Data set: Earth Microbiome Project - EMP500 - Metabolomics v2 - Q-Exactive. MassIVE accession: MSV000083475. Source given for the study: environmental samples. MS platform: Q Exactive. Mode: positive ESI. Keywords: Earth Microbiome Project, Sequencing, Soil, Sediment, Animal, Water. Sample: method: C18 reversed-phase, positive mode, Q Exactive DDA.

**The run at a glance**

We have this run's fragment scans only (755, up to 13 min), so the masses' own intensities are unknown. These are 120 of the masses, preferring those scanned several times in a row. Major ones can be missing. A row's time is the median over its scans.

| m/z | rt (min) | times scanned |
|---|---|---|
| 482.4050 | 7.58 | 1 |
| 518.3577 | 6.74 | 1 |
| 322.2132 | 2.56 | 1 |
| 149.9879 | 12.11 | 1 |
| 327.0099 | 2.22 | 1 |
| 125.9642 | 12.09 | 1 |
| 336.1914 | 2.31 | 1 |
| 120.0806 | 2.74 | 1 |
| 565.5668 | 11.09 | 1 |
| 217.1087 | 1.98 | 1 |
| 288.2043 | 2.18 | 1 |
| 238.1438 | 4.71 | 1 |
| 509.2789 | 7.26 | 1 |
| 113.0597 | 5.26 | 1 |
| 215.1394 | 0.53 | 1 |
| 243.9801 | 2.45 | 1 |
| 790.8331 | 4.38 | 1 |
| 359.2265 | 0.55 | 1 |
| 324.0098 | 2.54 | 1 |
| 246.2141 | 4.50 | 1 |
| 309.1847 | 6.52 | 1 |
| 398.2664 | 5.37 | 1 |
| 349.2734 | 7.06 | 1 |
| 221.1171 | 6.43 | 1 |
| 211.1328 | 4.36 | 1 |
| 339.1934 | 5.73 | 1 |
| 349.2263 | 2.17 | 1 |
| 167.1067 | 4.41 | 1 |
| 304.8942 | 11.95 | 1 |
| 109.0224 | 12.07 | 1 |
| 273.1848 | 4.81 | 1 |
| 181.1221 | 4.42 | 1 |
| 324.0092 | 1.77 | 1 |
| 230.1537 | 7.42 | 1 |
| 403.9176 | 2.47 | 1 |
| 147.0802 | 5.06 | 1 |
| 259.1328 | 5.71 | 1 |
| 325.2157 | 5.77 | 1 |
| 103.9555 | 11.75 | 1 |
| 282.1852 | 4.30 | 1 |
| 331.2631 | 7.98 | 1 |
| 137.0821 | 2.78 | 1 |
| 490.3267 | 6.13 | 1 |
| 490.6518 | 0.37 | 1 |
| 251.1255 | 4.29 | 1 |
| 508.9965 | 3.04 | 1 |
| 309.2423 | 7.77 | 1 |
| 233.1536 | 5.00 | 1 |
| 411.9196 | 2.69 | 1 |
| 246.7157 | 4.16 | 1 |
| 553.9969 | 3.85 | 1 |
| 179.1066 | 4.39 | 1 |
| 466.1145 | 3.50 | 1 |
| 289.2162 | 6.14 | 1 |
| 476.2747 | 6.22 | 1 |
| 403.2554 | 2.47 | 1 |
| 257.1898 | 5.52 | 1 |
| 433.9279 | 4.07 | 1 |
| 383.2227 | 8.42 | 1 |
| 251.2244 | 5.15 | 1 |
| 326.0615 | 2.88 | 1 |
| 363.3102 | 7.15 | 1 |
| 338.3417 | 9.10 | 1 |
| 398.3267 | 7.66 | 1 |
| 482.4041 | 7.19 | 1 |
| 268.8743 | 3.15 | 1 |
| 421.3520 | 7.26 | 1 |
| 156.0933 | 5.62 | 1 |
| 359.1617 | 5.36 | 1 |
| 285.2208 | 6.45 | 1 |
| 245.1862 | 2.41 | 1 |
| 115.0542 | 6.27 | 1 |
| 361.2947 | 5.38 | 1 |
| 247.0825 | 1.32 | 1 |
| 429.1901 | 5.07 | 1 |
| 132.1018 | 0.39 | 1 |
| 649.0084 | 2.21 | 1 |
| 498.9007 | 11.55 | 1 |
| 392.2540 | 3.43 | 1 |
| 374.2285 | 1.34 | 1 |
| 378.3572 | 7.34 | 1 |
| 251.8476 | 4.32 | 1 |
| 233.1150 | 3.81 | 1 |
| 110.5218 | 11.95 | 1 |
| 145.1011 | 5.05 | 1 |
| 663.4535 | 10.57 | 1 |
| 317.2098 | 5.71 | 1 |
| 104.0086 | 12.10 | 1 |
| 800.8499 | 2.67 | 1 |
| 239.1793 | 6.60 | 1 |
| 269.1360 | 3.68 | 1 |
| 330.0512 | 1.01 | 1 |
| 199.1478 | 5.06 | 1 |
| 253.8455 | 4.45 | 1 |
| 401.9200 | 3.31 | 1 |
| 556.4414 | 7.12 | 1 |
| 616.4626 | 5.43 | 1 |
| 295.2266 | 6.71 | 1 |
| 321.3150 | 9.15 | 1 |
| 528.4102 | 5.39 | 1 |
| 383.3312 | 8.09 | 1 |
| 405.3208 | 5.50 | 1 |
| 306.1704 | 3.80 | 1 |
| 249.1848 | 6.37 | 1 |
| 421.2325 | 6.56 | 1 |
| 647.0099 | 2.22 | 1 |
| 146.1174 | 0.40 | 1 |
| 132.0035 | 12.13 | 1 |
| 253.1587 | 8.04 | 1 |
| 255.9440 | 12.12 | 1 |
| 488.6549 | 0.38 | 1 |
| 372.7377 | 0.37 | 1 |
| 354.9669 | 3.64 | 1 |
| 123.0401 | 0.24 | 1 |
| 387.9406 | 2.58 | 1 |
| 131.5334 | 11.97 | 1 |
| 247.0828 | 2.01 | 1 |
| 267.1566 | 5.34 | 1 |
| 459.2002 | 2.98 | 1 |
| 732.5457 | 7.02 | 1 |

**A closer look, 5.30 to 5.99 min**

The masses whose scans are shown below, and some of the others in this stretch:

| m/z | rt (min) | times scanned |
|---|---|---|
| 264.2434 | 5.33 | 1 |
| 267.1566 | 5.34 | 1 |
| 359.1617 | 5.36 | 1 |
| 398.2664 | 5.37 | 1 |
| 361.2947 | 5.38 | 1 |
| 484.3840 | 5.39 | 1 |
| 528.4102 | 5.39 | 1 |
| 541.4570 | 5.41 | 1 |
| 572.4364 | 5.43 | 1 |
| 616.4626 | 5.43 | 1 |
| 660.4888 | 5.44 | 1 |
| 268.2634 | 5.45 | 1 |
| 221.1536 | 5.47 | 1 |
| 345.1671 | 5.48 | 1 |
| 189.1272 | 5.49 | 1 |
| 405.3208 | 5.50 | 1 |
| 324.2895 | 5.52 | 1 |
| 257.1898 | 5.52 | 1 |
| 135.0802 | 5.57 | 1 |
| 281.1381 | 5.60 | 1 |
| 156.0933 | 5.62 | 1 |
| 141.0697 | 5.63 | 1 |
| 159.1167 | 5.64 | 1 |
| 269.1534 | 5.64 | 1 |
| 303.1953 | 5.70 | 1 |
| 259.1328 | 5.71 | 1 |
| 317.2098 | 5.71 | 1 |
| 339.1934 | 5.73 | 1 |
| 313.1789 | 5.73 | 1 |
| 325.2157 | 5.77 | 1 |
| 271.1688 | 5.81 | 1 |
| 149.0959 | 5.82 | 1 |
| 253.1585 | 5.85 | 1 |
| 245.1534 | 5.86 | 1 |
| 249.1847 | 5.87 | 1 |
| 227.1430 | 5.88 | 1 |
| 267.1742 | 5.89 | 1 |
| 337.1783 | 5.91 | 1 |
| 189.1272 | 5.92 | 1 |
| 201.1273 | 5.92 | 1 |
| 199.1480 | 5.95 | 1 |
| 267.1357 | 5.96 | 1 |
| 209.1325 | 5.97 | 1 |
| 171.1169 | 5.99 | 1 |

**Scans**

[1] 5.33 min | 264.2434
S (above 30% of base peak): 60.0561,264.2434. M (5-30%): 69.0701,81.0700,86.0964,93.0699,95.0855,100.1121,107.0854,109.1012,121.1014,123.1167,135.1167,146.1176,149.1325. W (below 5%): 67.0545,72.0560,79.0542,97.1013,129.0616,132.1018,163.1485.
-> Tentatively 2-[(2E,6E)-3,7,11-trimethyldodeca-2,6,10-trienyl]guanidine, CC(C)=CCCC(C)=CCCC(C)=CCN=C(N)N (C16H29N3, [M+H]+).
Chance of each structure for C16H29N3 [M+H]+:
- 2-[(2E,6E)-3,7,11-trimethyldodeca-2,6,10-trienyl]guanidine, CC(C)=CCCC(C)=CCCC(C)=CCN=C(N)N (0.64)
- something else (0.36)
Annotated peaks:
- 67.0545: C5H7+
- 69.0701: C5H9+
- 81.0700: C6H9+
- 86.0964: C5H12N+
- 93.0699: C7H9+
- 95.0855: C7H11+
- 100.1121: C6H14N+
- 107.0854: C8H11+
- 109.1012: C8H13+
- 121.1014: C9H13+
- 123.1167: C9H15+
- 135.1167: C10H15+
- 149.1325: C11H17+
- 264.2434: C16H30N3+ (precursor)

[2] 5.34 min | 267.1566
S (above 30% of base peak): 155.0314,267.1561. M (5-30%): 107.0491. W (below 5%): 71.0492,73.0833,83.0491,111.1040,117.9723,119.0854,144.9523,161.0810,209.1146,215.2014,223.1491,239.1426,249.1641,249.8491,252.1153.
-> Likely formula C13H24O4 ([M+Na]+, ion C13H24NaO4+).
Annotated peaks:
- 71.0492: C4H7O+
- 83.0491: C5H7O+
- 107.0491: C7H7O+
- 119.0854: C9H11+
- 155.0314: C5H8NaO4+
- 161.0810: C7H13O4+
- 209.1146: C10H18NaO3+
- 267.1561: C13H24NaO4+ (precursor)

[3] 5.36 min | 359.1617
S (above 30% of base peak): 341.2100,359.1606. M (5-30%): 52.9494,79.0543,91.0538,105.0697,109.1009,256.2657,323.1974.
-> Best ion formula, uncertain: C19H28KO4+. Another ion of the same compound would help confirm this.

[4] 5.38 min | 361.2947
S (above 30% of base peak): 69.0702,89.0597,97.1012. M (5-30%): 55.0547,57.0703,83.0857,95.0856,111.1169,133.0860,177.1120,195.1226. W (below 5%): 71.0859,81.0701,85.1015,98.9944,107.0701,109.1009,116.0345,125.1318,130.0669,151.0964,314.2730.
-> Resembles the [M+H]+ spectrum of 3,6,9,12-Tetraoxatetracosan-1-ol (CCCCCCCCCCCCOCCOCCOCCOCCO, m/z 363.3105); the precursor differs by -H2. (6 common, 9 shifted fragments) Likely C20H40O5, observed as [M+H]+. The scaffold is a hypothesis.
Annotated peaks:
- 55.0547: C4H7+
- 57.0703: C4H9+
- 69.0702: C5H9+
- 71.0859: C5H11+
- 81.0701: C6H9+
- 83.0857: C6H11+
- 85.1015: C6H13+
- 95.0856: C7H11+
- 97.1012: C7H13+
- 107.0701: C4H11O3+
- 109.1009: C8H13+
- 111.1169: C8H15+
- 151.0964: C6H15O4+
- 195.1226: C8H19O5+

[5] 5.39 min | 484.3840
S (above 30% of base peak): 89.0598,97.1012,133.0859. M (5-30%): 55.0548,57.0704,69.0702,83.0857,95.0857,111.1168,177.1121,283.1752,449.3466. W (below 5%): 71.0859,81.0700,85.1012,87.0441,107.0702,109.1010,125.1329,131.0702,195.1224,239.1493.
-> Likely formula C24H50O8 ([M+NH4]+, ion C24H54NO8+).
Chance of each structure for C24H50O8 [M+NH4]+:
- CCCCCCCCCCC(O)COCCOCCOCCOCCOCCOCCO (0.48)
- OCCCCCCCCCCCCOCCOCCOCCOCCOCCOCCO (0.04)
- something else (0.48)
Annotated peaks:
- 55.0548: C4H7+
- 57.0704: C4H9+
- 69.0702: C5H9+
- 81.0700: C6H9+
- 83.0857: C6H11+
- 85.1012: C6H13+
- 87.0441: C4H7O2+
- 89.0598: C4H9O2+
- 95.0857: C7H11+
- 97.1012: C7H13+
- 109.1010: C8H13+
- 111.1168: C8H15+
- 133.0859: C6H13O3+
- 177.1121: C8H17O4+
- 283.1752: C12H27O7+
- 449.3466: C24H49O7+

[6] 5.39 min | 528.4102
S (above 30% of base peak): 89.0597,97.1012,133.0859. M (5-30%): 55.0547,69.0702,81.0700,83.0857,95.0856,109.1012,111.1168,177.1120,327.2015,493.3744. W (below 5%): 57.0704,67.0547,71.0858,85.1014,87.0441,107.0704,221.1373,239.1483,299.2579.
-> Likely formula C26H54O9 ([M+NH4]+, ion C26H58NO9+).
Chance of each structure for C26H54O9 [M+NH4]+:
- CCCCCCCCCCC(O)COCCOCCOCCOCCOCCOCCOCCO (0.15)
- OCCCCCCCCCCCCOCCOCCOCCOCCOCCOCCOCCO (in silico) (0.05)
- CCCCCCCCCCCC(O)OCCOCCOCCOCCOCCOCCOCCO (in silico) (0.03)
- something else (0.77)
Annotated peaks:
- 55.0547: C4H7+
- 57.0704: C4H9+
- 69.0702: C5H9+
- 81.0700: C6H9+
- 83.0857: C6H11+
- 87.0441: C4H7O2+
- 89.0597: C4H9O2+
- 95.0856: C7H11+
- 97.1012: C7H13+
- 109.1012: C8H13+
- 111.1168: C8H15+
- 133.0859: C6H13O3+
- 177.1120: C8H17O4+
- 327.2015: C14H31O8+
- 493.3744: C26H53O8+

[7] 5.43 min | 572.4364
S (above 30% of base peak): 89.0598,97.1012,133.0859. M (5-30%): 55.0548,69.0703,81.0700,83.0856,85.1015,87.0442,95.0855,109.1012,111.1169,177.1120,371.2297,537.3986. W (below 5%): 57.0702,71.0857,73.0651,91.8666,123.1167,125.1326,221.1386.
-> Likely formula C28H58O10 ([M+NH4]+, ion C28H62NO10+).
Chance of each structure for C28H58O10 [M+NH4]+:
- CCCCCCCCCCC(O)COCCOCCOCCOCCOCCOCCOCCOCCO (0.19)
- OCCCCCCCCCCCCOCCOCCOCCOCCOCCOCCOCCOCCO (in silico) (0.11)
- something else (0.70)
Annotated peaks:
- 55.0548: C4H7+
- 69.0703: C5H9+
- 81.0700: C6H9+
- 83.0856: C6H11+
- 85.1015: C6H13+
- 87.0442: C4H7O2+
- 89.0598: C4H9O2+
- 95.0855: C7H11+
- 97.1012: C7H13+
- 109.1012: C8H13+
- 111.1169: C8H15+
- 123.1167: C9H15+
- 133.0859: C6H13O3+
- 177.1120: C8H17O4+
- 537.3986: C28H57O9+

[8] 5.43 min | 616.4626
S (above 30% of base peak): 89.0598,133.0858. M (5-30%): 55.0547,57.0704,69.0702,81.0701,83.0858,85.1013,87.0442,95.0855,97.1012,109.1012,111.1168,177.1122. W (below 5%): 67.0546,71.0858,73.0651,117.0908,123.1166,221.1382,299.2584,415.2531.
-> Likely formula C30H62O11 ([M+NH4]+, ion C30H66NO11+). Likely class: Organooxygen compounds.
Chance of each structure for C30H62O11 [M+NH4]+:
- CCCCCCCCCCC(O)COCCOCCOCCOCCOCCOCCOCCOCCOCCO (0.09)
- CCCCCCCCOCC(C)OCC(C)OCCOCCOCCOCCOCCOCCOCCOCCO (in silico) (0.09)
- something else (0.82)
Annotated peaks:
- 55.0547: C4H7+
- 57.0704: C4H9+
- 69.0702: C5H9+
- 81.0701: C6H9+
- 83.0858: C6H11+
- 85.1013: C6H13+
- 87.0442: C4H7O2+
- 89.0598: C4H9O2+
- 95.0855: C7H11+
- 97.1012: C7H13+
- 109.1012: C8H13+
- 111.1168: C8H15+
- 133.0858: C6H13O3+
- 177.1122: C8H17O4+
- 415.2531: C18H39O10+

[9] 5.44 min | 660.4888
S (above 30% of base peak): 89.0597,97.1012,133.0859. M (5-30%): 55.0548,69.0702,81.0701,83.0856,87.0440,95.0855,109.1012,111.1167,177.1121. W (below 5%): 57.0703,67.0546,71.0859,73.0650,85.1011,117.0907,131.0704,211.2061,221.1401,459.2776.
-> Likely formula C32H66O12 ([M+NH4]+, ion C32H70NO12+).
Annotated peaks:
- 55.0548: C4H7+
- 57.0703: C4H9+
- 67.0546: C5H7+
- 69.0702: C5H9+
- 73.0650: C4H9O+
- 81.0701: C6H9+
- 83.0856: C6H11+
- 87.0440: C4H7O2+
- 89.0597: C4H9O2+
- 95.0855: C7H11+
- 97.1012: C7H13+
- 109.1012: C8H13+
- 111.1167: C8H15+
- 117.0907: C6H13O2+
- 133.0859: C6H13O3+
- 177.1121: C8H17O4+

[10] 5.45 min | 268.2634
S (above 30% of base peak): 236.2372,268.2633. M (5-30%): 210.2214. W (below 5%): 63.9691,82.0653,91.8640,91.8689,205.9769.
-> Ion formula C17H34NO+; adduct and structure open.
Annotated peaks:
- 210.2214: C14H28N+
- 236.2372: C16H30N+
- 268.2633: C17H34NO+ (precursor)

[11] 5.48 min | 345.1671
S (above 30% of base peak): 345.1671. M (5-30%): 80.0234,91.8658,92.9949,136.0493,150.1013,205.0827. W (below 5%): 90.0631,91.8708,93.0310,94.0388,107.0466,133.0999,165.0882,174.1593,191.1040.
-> Best ion formula, uncertain: C18H26NaO5+.
Annotated peaks:
- 92.9949: C3H2NaO2+
- 93.0310: C4H6NaO+
- 107.0466: C5H8NaO+
- 165.0882: C8H14NaO2+
- 191.1040: C10H16NaO2+
- 205.0827: C10H14NaO3+
- 345.1671: C18H26NaO5+ (precursor)

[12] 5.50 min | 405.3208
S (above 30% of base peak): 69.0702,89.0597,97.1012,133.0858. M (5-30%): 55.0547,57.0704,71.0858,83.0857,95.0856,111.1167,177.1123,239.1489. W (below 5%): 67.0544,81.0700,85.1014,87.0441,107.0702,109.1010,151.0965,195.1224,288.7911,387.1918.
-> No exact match. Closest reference: Laureth-5, CCCCCCCCCCCCOCCOCCOCCOCCOCCO ([M+H]+ 407.3367), shifted by -2.0157 (-H2). 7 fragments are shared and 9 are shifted. So [M+H]+ of C22H44O6. Reads as two fewer hydrogens (one more ring or double bond). Treat the relationship as a lead only.
Annotated peaks:
- 55.0547: C4H7+
- 57.0704: C4H9+
- 67.0544: C5H7+
- 69.0702: C5H9+
- 71.0858: C5H11+
- 81.0700: C6H9+
- 83.0857: C6H11+
- 85.1014: C6H13+
- 87.0441: C4H7O2+
- 95.0856: C7H11+
- 97.1012: C7H13+
- 109.1010: C8H13+
- 111.1167: C8H15+
- 151.0965: C6H15O4+
- 195.1224: C8H19O5+
- 239.1489: C10H23O6+

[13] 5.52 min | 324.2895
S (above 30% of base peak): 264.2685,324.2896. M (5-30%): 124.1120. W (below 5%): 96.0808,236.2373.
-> Ion formula C20H38NO2+; adduct and structure open.
Annotated peaks:
- 124.1120: C8H14N+
- 264.2685: C18H34N+
- 324.2896: C20H38NO2+ (precursor)

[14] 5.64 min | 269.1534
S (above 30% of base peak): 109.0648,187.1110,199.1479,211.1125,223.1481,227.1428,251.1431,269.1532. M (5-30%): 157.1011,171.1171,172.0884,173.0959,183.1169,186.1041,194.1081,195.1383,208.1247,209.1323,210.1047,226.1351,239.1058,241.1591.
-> Ion formula C18H21O2+; adduct and structure open.
Annotated peaks:
- 109.0648: C7H9O+
- 157.1011: C12H13+
- 171.1171: C13H15+
- 172.0884: C12H12O+•
- 173.0959: C12H13O+
- 183.1169: C14H15+
- 186.1041: C13H14O+•
- 187.1110: C13H15O+
- 194.1081: C15H14+•
- 199.1479: C15H19+
- 208.1247: C16H16+•
- 209.1323: C16H17+
- 210.1047: C15H14O+•
- 211.1125: C15H15O+
- 223.1481: C17H19+
- 226.1351: C16H18O+•
- 227.1428: C16H19O+
- 239.1058: C16H15O2+
- 241.1591: C17H21O+
- 251.1431: C18H19O+
- 269.1532: C18H21O2+ (precursor)

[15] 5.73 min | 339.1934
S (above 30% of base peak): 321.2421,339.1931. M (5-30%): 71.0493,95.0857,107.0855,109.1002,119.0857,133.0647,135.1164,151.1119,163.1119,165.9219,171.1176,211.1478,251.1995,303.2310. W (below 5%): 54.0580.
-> Likely formula C20H28O3 ([M+Na]+, ion C20H28NaO3+). A better scan would help confirm this.
Annotated peaks:
- 71.0493: C4H7O+
- 95.0857: C7H11+
- 107.0855: C8H11+
- 119.0857: C9H11+
- 133.0647: C9H9O+
- 135.1164: C10H15+
- 151.1119: C10H15O+
- 163.1119: C11H15O+
- 171.1176: C13H15+
- 211.1478: C16H19+
- 339.1931: C20H28NaO3+ (precursor)

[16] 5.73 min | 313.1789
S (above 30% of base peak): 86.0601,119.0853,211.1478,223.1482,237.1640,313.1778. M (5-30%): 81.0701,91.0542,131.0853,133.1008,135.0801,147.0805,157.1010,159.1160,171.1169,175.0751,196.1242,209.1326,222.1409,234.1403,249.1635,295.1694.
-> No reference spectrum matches. Formula: undetermined. Precursor loses H2O to 295.1694, CH2O2 + H2O to 249.1635. Fragments with one fitting formula: 171.1169 C13H15+, 157.1010 C12H13+, 135.0801 C9H11O+, 133.1008 C10H13+, 131.0853 C10H11+, 119.0853 C9H11+, 91.0542 C7H7+, 86.0601 C4H8NO+, 81.0701 C6H9+.

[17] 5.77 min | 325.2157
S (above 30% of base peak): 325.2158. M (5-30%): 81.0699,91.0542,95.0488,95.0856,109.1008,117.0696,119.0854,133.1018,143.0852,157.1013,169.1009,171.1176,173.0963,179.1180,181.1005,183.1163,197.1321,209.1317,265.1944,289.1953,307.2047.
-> Ion formula C22H29O2+; adduct and structure open.
Annotated peaks:
- 81.0699: C6H9+
- 91.0542: C7H7+
- 95.0488: C6H7O+
- 95.0856: C7H11+
- 109.1008: C8H13+
- 117.0696: C9H9+
- 119.0854: C9H11+
- 133.1018: C10H13+
- 143.0852: C11H11+
- 157.1013: C12H13+
- 169.1009: C13H13+
- 171.1176: C13H15+
- 173.0963: C12H13O+
- 181.1005: C14H13+
- 183.1163: C14H15+
- 197.1321: C15H17+
- 209.1317: C16H17+
- 265.1944: C20H25+
- 289.1953: C22H25+
- 307.2047: C22H27O+
- 325.2158: C22H29O2+ (precursor)

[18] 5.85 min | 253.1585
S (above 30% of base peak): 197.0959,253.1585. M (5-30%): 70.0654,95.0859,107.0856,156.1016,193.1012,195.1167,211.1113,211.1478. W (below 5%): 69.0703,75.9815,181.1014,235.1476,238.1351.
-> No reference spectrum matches. Formula: undetermined. Precursor loses C2H2O to 211.1478, C3H6 to 211.1113, C4H8 to 197.0959. Fragments with one fitting formula: 107.0856 C8H11+, 95.0859 C7H11+, 69.0703 C5H9+.

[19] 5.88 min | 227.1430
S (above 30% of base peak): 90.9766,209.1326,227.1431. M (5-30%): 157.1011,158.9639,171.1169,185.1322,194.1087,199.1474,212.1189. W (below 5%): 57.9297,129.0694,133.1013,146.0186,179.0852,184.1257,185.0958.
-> Ion formula C16H19O+; adduct and structure open. Some main peaks are unassigned, so the spectrum may be mixed.

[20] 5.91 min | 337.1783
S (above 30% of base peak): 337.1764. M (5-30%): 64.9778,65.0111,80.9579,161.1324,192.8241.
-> Best ion formula, uncertain: C20H26NaO3+. Another ion of the same compound would help confirm this.

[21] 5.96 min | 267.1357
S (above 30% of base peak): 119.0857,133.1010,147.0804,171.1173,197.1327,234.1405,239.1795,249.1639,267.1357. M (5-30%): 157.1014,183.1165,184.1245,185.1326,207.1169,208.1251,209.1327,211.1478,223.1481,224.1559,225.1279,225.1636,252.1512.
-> Ion formula C16H20NaO2+; adduct and structure open. Another ion of the same compound would help confirm this.
Annotated peaks:
- 119.0857: C9H11+
- 133.1010: C10H13+
- 147.0804: C10H11O+
- 157.1014: C12H13+
- 171.1173: C13H15+
- 183.1165: C14H15+
- 184.1245: C14H16+•
- 185.1326: C14H17+
- 197.1327: C15H17+
- 207.1169: C16H15+
- 208.1251: C16H16+•
- 209.1327: C16H17+
- 225.1279: C16H17O+
- 267.1357: C16H20NaO2+ (precursor)

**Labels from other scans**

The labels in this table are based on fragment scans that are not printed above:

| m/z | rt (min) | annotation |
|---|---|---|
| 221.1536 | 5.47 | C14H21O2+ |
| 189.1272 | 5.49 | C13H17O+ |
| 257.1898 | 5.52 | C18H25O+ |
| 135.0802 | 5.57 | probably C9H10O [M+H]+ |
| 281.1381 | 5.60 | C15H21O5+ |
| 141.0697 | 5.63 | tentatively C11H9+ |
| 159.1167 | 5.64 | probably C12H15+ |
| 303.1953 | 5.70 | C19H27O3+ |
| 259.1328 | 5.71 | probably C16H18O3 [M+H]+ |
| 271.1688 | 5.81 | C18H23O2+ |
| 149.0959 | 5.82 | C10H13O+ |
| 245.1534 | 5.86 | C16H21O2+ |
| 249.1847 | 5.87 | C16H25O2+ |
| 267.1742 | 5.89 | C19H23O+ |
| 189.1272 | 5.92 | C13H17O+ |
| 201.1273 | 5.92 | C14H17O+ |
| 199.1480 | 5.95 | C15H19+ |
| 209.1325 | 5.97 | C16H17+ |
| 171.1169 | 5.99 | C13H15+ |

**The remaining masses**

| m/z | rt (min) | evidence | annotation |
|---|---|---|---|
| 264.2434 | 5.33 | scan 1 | tentatively 2-[(2E,6E)-3,7,11-trimethyldodeca-2,6,10-trienyl]guanidine, C16H29N3 [M+H]+ |
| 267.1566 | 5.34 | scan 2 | probably C13H24O4 [M+Na]+ |
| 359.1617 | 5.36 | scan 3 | tentatively C19H28KO4+ |
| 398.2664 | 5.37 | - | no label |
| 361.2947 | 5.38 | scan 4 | probably C20H40O5 [M+H]+ |
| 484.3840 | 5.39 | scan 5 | probably C24H50O8 [M+NH4]+, in a PEG-type series, so probably a contaminant |
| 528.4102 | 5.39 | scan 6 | probably C26H54O9 [M+NH4]+, in a PEG-type series, so probably a contaminant |
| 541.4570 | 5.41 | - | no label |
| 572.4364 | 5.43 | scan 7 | probably C28H58O10 [M+NH4]+, in a PEG-type series, so probably a contaminant |
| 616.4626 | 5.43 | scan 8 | probably C30H62O11 [M+NH4]+, in a PEG-type series, so probably a contaminant |
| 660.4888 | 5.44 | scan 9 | probably C32H66O12 [M+NH4]+, in a PEG-type series, so probably a contaminant |
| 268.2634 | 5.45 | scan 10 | C17H34NO+ |
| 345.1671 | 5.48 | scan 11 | tentatively C18H26NaO5+ |
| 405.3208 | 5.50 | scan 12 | probably C22H44O6 [M+H]+ |
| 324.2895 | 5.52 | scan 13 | C20H38NO2+ |
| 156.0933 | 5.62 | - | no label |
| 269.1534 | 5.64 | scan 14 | C18H21O2+ |
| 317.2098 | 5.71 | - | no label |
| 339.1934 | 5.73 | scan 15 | probably C20H28O3 [M+Na]+ |
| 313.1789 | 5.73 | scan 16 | no label |
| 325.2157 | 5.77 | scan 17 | C22H29O2+ |
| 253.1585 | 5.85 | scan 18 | no label |
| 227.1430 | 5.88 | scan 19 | probably C16H19O+ (the spectrum may be mixed) |
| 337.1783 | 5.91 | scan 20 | tentatively C20H26NaO3+ |
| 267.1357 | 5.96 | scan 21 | probably C16H20NaO2+ |